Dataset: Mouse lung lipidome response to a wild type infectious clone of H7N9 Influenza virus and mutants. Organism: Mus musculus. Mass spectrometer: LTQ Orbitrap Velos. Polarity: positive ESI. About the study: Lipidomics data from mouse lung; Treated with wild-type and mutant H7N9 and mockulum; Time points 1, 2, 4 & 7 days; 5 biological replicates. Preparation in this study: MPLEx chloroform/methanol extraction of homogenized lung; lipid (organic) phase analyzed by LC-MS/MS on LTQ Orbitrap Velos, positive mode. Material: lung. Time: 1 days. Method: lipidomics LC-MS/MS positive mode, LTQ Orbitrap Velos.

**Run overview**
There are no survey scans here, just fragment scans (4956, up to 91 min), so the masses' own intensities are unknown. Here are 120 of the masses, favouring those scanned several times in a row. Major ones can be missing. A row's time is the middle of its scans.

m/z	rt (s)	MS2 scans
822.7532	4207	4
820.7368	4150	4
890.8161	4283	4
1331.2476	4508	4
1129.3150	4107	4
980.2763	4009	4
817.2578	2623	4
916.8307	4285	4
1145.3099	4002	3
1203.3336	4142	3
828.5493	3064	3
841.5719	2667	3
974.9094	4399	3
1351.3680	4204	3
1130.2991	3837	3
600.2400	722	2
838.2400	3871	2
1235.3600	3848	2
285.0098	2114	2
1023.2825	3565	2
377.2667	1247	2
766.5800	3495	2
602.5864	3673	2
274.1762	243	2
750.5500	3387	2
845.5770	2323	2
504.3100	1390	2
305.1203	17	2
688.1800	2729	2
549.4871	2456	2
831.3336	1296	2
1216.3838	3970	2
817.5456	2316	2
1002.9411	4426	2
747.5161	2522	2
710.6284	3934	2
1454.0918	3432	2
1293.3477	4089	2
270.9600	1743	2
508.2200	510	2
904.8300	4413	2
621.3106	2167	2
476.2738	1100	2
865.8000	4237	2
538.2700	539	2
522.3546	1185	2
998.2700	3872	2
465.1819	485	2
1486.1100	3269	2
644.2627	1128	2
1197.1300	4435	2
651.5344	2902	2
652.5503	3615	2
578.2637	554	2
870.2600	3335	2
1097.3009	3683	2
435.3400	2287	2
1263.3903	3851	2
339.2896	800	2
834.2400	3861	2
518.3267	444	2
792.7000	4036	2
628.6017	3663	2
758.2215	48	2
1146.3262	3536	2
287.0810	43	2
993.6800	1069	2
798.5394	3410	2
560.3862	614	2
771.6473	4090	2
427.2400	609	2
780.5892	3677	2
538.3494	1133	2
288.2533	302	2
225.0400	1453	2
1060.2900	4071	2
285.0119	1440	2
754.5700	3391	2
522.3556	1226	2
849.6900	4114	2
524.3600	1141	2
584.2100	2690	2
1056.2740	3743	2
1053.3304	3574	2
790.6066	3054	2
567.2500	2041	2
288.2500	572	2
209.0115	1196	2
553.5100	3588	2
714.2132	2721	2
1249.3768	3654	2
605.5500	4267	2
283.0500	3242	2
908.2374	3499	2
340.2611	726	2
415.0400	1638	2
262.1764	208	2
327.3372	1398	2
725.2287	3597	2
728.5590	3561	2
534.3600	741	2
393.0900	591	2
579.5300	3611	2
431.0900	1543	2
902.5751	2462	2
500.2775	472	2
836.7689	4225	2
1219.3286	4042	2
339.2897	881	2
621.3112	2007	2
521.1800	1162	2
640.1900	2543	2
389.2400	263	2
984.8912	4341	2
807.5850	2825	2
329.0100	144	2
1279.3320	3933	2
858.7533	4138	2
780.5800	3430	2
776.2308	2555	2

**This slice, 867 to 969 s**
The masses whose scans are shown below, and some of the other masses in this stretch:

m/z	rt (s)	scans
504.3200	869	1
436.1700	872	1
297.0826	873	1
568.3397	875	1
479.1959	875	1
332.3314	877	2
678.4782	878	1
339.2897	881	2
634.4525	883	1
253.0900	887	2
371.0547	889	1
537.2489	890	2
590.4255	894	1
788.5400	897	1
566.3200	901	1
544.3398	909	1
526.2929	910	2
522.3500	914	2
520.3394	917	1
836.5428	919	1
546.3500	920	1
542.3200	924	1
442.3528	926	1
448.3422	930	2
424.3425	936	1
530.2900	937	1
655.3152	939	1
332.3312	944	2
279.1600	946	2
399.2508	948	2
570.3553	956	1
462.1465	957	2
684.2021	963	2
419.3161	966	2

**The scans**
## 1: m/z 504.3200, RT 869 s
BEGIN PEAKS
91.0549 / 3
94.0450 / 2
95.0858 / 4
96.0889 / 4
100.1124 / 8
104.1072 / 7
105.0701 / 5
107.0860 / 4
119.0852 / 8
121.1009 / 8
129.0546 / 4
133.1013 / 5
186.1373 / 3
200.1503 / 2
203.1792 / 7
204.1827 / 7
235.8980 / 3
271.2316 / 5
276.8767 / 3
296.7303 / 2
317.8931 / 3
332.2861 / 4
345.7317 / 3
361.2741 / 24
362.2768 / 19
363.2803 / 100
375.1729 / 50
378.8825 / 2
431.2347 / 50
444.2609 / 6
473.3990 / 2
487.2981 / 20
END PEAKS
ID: Best ion formula, uncertain: C29H47NO4P+. Estimated probability 0.67.
Assigned peaks:
- 105.0701 C8H9+
- 107.0860 C8H11+
- 119.0852 C9H11+
- 121.1009 C9H13+
- 133.1013 C10H13+
- 203.1792 C15H23+
- 375.1729 C21H28O4P+
- 431.2347 C25H36O4P+ (loss of C4H11N)
- 487.2981 C29H44O4P+ (loss of NH3)
Possible structures for C29H43O4P [M+NH4]+ (probability):
- CC(C)(C)c1cc2c(c(C(C)(C)C)c1)OP(=O)(O)Oc1c(cc(C(C)(C)C)cc1C(C)(C)C)C2 0.33
- COP1(=O)Oc2c(cc(C(C)(C)C)cc2C(C)(C)C)-c2cc(C(C)(C)C)cc(C(C)(C)C)c2O1 0.04
- something else 0.63

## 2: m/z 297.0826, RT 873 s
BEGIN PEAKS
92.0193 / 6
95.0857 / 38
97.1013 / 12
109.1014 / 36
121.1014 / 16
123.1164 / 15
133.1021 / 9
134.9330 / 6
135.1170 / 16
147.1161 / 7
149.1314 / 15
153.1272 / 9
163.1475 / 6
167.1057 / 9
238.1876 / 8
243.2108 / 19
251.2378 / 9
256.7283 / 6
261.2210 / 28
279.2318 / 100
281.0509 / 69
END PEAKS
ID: Likely siloxane background ion. This scan alone may not settle the call. Estimated probability 0.93.

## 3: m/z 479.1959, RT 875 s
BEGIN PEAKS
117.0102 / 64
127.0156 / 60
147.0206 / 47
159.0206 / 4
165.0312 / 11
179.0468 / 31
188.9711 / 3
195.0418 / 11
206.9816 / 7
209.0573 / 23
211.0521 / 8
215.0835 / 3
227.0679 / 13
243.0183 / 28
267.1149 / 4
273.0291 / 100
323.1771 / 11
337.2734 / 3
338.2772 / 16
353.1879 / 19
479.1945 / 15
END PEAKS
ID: Likely formula C21H36O8P2 ([M+H]+, ion C21H37O8P2+). Estimated probability 0.81.
Assigned peaks:
- 127.0156 C2H8O4P+
- 147.0206 C5H8O3P+
- 159.0206 C6H8O3P+
- 165.0312 C5H10O4P+
- 179.0468 C6H12O4P+
- 195.0418 C6H12O5P+
- 206.9816 C2H9O7P2+
- 209.0573 C7H14O5P+
- 211.0521 C10H12O3P+
- 243.0183 C6H13O6P2+
- 273.0291 C7H15O7P2+
- 323.1771 C18H28O3P+
- 353.1879 C19H30O4P+
- 479.1945 C21H37O8P2+ (precursor)
Possible structures for C21H36O8P2 [M+H]+ (probability):
- COP(=O)(OC)OCC1(CO)COP(Oc2ccc(C(C)(C)C)cc2C(C)(C)C)OC1 (in silico) 0.13
- something else 0.87

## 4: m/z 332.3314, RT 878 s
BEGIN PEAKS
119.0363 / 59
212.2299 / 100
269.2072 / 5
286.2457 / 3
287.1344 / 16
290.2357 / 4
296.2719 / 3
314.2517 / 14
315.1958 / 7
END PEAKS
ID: Composition C23H42N+; not identified further. This scan alone may not settle the call. Much of the strong signal is not assigned to this ion.

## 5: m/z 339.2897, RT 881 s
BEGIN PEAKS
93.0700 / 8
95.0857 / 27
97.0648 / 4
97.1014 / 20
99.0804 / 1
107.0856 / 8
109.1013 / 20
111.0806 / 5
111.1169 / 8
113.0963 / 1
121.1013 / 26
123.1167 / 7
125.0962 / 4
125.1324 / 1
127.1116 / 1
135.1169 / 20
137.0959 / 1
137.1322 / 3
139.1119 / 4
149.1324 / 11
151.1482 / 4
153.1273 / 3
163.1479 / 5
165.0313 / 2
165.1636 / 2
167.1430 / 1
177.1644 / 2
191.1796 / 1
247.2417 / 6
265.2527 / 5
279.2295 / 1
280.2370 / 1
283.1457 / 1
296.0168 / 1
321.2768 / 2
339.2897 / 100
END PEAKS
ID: Composition C21H39O3+; not identified further. Estimated probability 1.00.
Assigned peaks:
- 93.0700 C7H9+
- 95.0857 C7H11+
- 97.0648 C6H9O+
- 97.1014 C7H13+
- 99.0804 C6H11O+
- 107.0856 C8H11+
- 109.1013 C8H13+
- 111.0806 C7H11O+
- 111.1169 C8H15+
- 113.0963 C7H13O+
- 121.1013 C9H13+
- 123.1167 C9H15+
- 125.0962 C8H13O+
- 125.1324 C9H17+
- 127.1116 C8H15O+
- 135.1169 C10H15+
- 137.1322 C10H17+
- 139.1119 C9H15O+
- 149.1324 C11H17+
- 151.1482 C11H19+
- 153.1273 C10H17O+
- 163.1479 C12H19+
- 165.1636 C12H21+
- 167.1430 C11H19O+
- 177.1644 C13H21+
- 191.1796 C14H23+
- 247.2417 C18H31+ (loss of C3H8O3)
- 265.2527 C18H33O+ (loss of C3H6O2)
- 339.2897 C21H39O3+ (precursor)

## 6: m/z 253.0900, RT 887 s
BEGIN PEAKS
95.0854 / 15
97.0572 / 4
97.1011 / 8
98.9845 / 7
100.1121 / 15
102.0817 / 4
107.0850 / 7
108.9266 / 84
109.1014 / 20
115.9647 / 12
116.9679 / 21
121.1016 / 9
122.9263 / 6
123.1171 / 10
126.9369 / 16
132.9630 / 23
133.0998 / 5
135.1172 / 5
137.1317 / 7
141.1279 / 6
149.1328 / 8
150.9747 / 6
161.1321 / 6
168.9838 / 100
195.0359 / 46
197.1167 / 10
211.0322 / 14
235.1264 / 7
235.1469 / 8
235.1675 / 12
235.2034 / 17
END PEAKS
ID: Small ions: 161.1321 C12H17+, 149.1328 C11H17+, 135.1172 C10H15+, 123.1171 C9H15+, 121.1016 C9H13+, 109.1014 C8H13+, 107.0850 C8H11+, 97.1011 C7H13+, 95.0854 C7H11+. Formula: undetermined. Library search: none.

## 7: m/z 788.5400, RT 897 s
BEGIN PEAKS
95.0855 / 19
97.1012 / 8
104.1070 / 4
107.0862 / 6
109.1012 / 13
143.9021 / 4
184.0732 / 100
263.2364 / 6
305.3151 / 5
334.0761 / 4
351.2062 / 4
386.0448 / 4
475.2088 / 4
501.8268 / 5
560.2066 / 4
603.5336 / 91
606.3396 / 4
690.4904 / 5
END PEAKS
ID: phosphatidylserine; PS 36:2; C42H78NO10P; [M+H]+.
Assigned peaks:
- 95.0855 C7H11+
- 97.1012 C7H13+
- 107.0862 C8H11+
- 109.1012 C8H13+
- 263.2364 C18H31O+
- 475.2088 C22H36O9P+
- 603.5336 C39H71O4+
- 606.3396 C29H53NO10P+

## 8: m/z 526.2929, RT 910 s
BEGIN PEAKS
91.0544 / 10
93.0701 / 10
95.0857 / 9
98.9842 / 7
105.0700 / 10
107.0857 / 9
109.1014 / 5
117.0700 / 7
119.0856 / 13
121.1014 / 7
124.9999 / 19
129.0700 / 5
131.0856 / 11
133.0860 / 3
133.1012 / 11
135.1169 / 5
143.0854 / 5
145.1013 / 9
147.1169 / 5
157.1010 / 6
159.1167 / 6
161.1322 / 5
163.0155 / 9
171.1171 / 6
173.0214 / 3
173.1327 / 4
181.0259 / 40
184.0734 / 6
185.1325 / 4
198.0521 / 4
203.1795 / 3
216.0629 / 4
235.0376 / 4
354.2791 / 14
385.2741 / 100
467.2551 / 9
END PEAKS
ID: Composition C27H45NO7P+; not identified further. Estimated probability 1.00.
Assigned peaks:
- 91.0544 C7H7+
- 93.0701 C7H9+
- 95.0857 C7H11+
- 98.9842 H4O4P+
- 105.0700 C8H9+
- 107.0857 C8H11+
- 109.1014 C8H13+
- 117.0700 C9H9+
- 119.0856 C9H11+
- 121.1014 C9H13+
- 124.9999 C2H6O4P+
- 129.0700 C10H9+
- 131.0856 C10H11+
- 133.1012 C10H13+
- 135.1169 C10H15+
- 143.0854 C11H11+
- 145.1013 C11H13+
- 147.1169 C11H15+
- 157.1010 C12H13+
- 159.1167 C12H15+
- 161.1322 C12H17+
- 163.0155 C5H8O4P+
- 171.1171 C13H15+
- 173.1327 C13H17+
- 181.0259 C5H10O5P+
- 184.0734 C5H15NO4P+
- 185.1325 C14H17+
- 354.2791 C24H36NO+
- 385.2741 C25H37O3+
- 467.2551 C25H40O6P+ (loss of C2H5NO)

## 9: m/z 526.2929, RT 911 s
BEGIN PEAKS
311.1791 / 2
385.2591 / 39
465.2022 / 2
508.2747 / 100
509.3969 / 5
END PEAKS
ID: Composition C27H45NO7P+; not identified further. This scan alone may not settle the call.

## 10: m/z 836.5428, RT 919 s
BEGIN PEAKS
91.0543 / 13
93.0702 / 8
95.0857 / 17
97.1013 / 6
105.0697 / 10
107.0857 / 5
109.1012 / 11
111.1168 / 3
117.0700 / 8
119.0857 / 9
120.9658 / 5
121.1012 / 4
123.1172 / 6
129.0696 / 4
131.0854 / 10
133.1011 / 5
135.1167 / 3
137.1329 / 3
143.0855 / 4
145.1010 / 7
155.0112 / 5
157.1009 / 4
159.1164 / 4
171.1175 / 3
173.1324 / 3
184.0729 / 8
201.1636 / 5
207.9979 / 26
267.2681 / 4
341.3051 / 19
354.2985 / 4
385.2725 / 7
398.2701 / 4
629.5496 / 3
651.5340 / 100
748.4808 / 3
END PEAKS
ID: Fragments are those of a phosphatidylserine. Mass fits PS 40:6, C46H78NO10P, as [M+H]+.
Assigned peaks:
- 91.0543 C7H7+
- 93.0702 C7H9+
- 95.0857 C7H11+
- 97.1013 C7H13+
- 105.0697 C8H9+
- 107.0857 C8H11+
- 109.1012 C8H13+
- 117.0700 C9H9+
- 119.0857 C9H11+
- 121.1012 C9H13+
- 123.1172 C9H15+
- 131.0854 C10H11+
- 133.1011 C10H13+
- 145.1010 C11H13+
- 155.0112 C3H8O5P+
- 157.1009 C12H13+
- 159.1164 C12H15+
- 201.1636 C15H21+
- 267.2681 C18H35O+
- 341.3051 C21H41O3+
- 398.2701 C25H36NO3+

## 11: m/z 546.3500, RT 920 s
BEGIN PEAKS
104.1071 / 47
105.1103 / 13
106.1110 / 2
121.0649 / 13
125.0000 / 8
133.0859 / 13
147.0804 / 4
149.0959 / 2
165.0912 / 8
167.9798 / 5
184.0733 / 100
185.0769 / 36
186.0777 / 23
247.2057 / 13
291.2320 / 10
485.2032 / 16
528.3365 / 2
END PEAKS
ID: Small ions: 121.0649 C8H9O+, 104.1071 C5H14NO+. Possible markers: 104.1071 (choline). Formula: undetermined. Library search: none.

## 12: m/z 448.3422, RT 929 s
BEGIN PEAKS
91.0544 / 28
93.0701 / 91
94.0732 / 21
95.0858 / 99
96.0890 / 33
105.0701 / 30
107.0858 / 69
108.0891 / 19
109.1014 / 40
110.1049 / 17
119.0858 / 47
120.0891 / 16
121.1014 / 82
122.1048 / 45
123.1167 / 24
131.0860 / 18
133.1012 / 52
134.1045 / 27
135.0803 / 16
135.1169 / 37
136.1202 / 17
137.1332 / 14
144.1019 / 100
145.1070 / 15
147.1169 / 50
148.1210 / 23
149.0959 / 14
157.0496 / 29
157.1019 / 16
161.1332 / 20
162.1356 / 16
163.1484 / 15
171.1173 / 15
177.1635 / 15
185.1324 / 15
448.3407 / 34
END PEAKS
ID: Composition C27H46NO4+; not identified further. Estimated probability 0.91.
Assigned peaks:
- 91.0544 C7H7+
- 93.0701 C7H9+
- 95.0858 C7H11+
- 105.0701 C8H9+
- 107.0858 C8H11+
- 109.1014 C8H13+
- 119.0858 C9H11+
- 121.1014 C9H13+
- 123.1167 C9H15+
- 131.0860 C10H11+
- 133.1012 C10H13+
- 135.0803 C9H11O+
- 135.1169 C10H15+
- 137.1332 C10H17+
- 144.1019 C7H14NO2+
- 147.1169 C11H15+
- 149.0959 C10H13O+
- 157.0496 C7H9O4+
- 157.1019 C12H13+
- 161.1332 C12H17+
- 163.1484 C12H19+
- 171.1173 C13H15+
- 177.1635 C13H21+
- 185.1324 C14H17+
- 448.3407 C27H46NO4+ (precursor)

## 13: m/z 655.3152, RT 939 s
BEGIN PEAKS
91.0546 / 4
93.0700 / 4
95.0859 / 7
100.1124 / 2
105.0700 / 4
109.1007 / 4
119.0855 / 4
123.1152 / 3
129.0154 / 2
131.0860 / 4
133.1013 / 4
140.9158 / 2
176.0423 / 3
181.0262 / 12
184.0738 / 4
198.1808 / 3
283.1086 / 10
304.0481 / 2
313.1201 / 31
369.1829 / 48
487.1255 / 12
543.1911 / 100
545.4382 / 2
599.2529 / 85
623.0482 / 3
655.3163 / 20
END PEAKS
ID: Precursor loses C4H8 to 599.2529. Small ions: 95.0859 C7H11+. Tentative formulas, best first: C40H44N2NaO5+, score 0.17. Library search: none.

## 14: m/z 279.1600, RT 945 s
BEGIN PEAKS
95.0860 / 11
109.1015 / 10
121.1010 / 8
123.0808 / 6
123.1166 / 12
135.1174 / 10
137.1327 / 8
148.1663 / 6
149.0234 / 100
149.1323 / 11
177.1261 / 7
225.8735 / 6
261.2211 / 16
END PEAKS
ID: Likely formula C16H22O4 ([M+H]+, ion C16H23O4+). Estimated probability 0.97.
Assigned peaks:
- 95.0860 C7H11+
- 109.1015 C8H13+
- 121.1010 C9H13+
- 123.0808 C8H11O+
- 123.1166 C9H15+
- 135.1174 C10H15+
- 137.1327 C10H17+
- 149.0234 C8H5O3+
- 149.1323 C11H17+

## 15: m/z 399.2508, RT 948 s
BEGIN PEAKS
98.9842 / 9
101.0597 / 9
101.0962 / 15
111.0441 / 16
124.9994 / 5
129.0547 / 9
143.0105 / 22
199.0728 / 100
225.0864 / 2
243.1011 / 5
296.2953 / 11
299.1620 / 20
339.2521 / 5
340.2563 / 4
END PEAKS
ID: Formula C18H39O7P, ion [M+H]+. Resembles Tri(butoxyethyl)phosphate (CCCCOCCOP(=O)(OCCOCCCC)OCCOCCCC) but not peak for peak; possibly an isomer.
Assigned peaks:
- 98.9842 H4O4P+
- 101.0962 C6H13O+
- 124.9994 C2H6O4P+
- 143.0105 C2H8O5P+
- 199.0728 C6H16O5P+
- 299.1620 C12H28O6P+

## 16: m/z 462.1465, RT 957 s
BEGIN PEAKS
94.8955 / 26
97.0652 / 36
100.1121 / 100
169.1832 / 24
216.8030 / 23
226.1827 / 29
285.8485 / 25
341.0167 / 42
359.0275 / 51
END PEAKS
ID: Likely siloxane background ion. This scan alone may not settle the call. Estimated probability 0.93.

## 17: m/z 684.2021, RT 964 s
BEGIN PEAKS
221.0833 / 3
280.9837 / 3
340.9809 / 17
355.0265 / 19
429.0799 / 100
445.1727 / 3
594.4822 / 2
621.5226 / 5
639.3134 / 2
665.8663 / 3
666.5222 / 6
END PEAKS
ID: Likely siloxane background ion. This scan alone may not settle the call. Estimated probability 0.93.

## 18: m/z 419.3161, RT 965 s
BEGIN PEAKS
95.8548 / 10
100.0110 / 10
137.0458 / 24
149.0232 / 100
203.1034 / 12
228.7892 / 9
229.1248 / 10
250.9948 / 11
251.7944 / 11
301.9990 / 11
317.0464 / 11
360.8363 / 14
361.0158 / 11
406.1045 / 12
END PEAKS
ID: Best ion formula, uncertain: C26H43O4+.

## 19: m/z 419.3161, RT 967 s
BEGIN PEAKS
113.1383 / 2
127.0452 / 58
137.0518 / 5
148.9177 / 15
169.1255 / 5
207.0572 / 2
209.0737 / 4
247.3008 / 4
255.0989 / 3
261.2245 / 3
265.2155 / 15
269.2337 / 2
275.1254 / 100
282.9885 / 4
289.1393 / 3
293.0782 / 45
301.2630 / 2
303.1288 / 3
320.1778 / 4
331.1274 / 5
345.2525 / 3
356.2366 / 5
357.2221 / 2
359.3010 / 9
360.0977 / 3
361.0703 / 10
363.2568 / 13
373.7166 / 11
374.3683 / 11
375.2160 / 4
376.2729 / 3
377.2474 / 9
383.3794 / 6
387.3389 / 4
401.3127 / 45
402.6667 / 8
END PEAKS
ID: Best ion formula, uncertain: C26H43O4+. This scan alone may not settle the call. Much of the strong signal is not assigned to this ion.

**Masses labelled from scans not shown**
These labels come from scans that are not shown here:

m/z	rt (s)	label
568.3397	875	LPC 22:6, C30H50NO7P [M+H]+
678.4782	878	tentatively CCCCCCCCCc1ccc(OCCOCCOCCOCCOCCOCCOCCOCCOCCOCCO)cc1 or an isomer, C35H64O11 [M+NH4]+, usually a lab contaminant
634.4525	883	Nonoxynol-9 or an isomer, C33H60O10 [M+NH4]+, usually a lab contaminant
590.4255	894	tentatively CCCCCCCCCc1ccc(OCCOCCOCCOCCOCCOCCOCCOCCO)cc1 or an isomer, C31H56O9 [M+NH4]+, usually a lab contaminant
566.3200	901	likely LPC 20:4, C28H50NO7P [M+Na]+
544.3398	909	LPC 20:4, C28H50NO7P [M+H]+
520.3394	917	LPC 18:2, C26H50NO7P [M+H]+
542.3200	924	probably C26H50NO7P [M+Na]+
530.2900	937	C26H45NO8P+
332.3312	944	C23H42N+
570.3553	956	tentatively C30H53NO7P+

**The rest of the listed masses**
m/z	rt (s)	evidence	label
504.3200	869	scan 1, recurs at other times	tentatively C29H47NO4P+ (perhaps background, or a peak's tail)
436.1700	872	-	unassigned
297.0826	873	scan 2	probably a siloxane background ion
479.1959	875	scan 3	probably C21H36O8P2 [M+H]+
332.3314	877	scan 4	probably C23H42N+ (the spectrum may be mixed)
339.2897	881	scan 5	C21H39O3+
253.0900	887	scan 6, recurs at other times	unassigned (perhaps background, or a peak's tail)
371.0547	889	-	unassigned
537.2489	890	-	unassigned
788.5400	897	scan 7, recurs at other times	PS 36:2, C42H78NO10P [M+H]+ (perhaps background, or a peak's tail)
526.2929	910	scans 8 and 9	C27H45NO7P+
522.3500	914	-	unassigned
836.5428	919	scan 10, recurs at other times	PS 40:6, C46H78NO10P [M+H]+ (perhaps background, or a peak's tail)
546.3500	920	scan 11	unassigned
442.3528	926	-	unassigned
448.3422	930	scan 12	C27H46NO4+
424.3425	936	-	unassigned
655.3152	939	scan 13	unassigned
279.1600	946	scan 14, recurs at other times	probably C16H22O4 [M+H]+ (perhaps background, or a peak's tail)
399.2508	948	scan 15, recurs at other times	tentatively Tri(butoxyethyl)phosphate or an isomer, C18H39O7P [M+H]+, usually a lab contaminant (perhaps background, or a peak's tail)
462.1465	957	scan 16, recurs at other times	probably a siloxane background ion (perhaps background, or a peak's tail)
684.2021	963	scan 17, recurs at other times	probably a siloxane background ion (perhaps background, or a peak's tail)
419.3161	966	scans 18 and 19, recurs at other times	tentatively C26H43O4+ (perhaps background, or a peak's tail)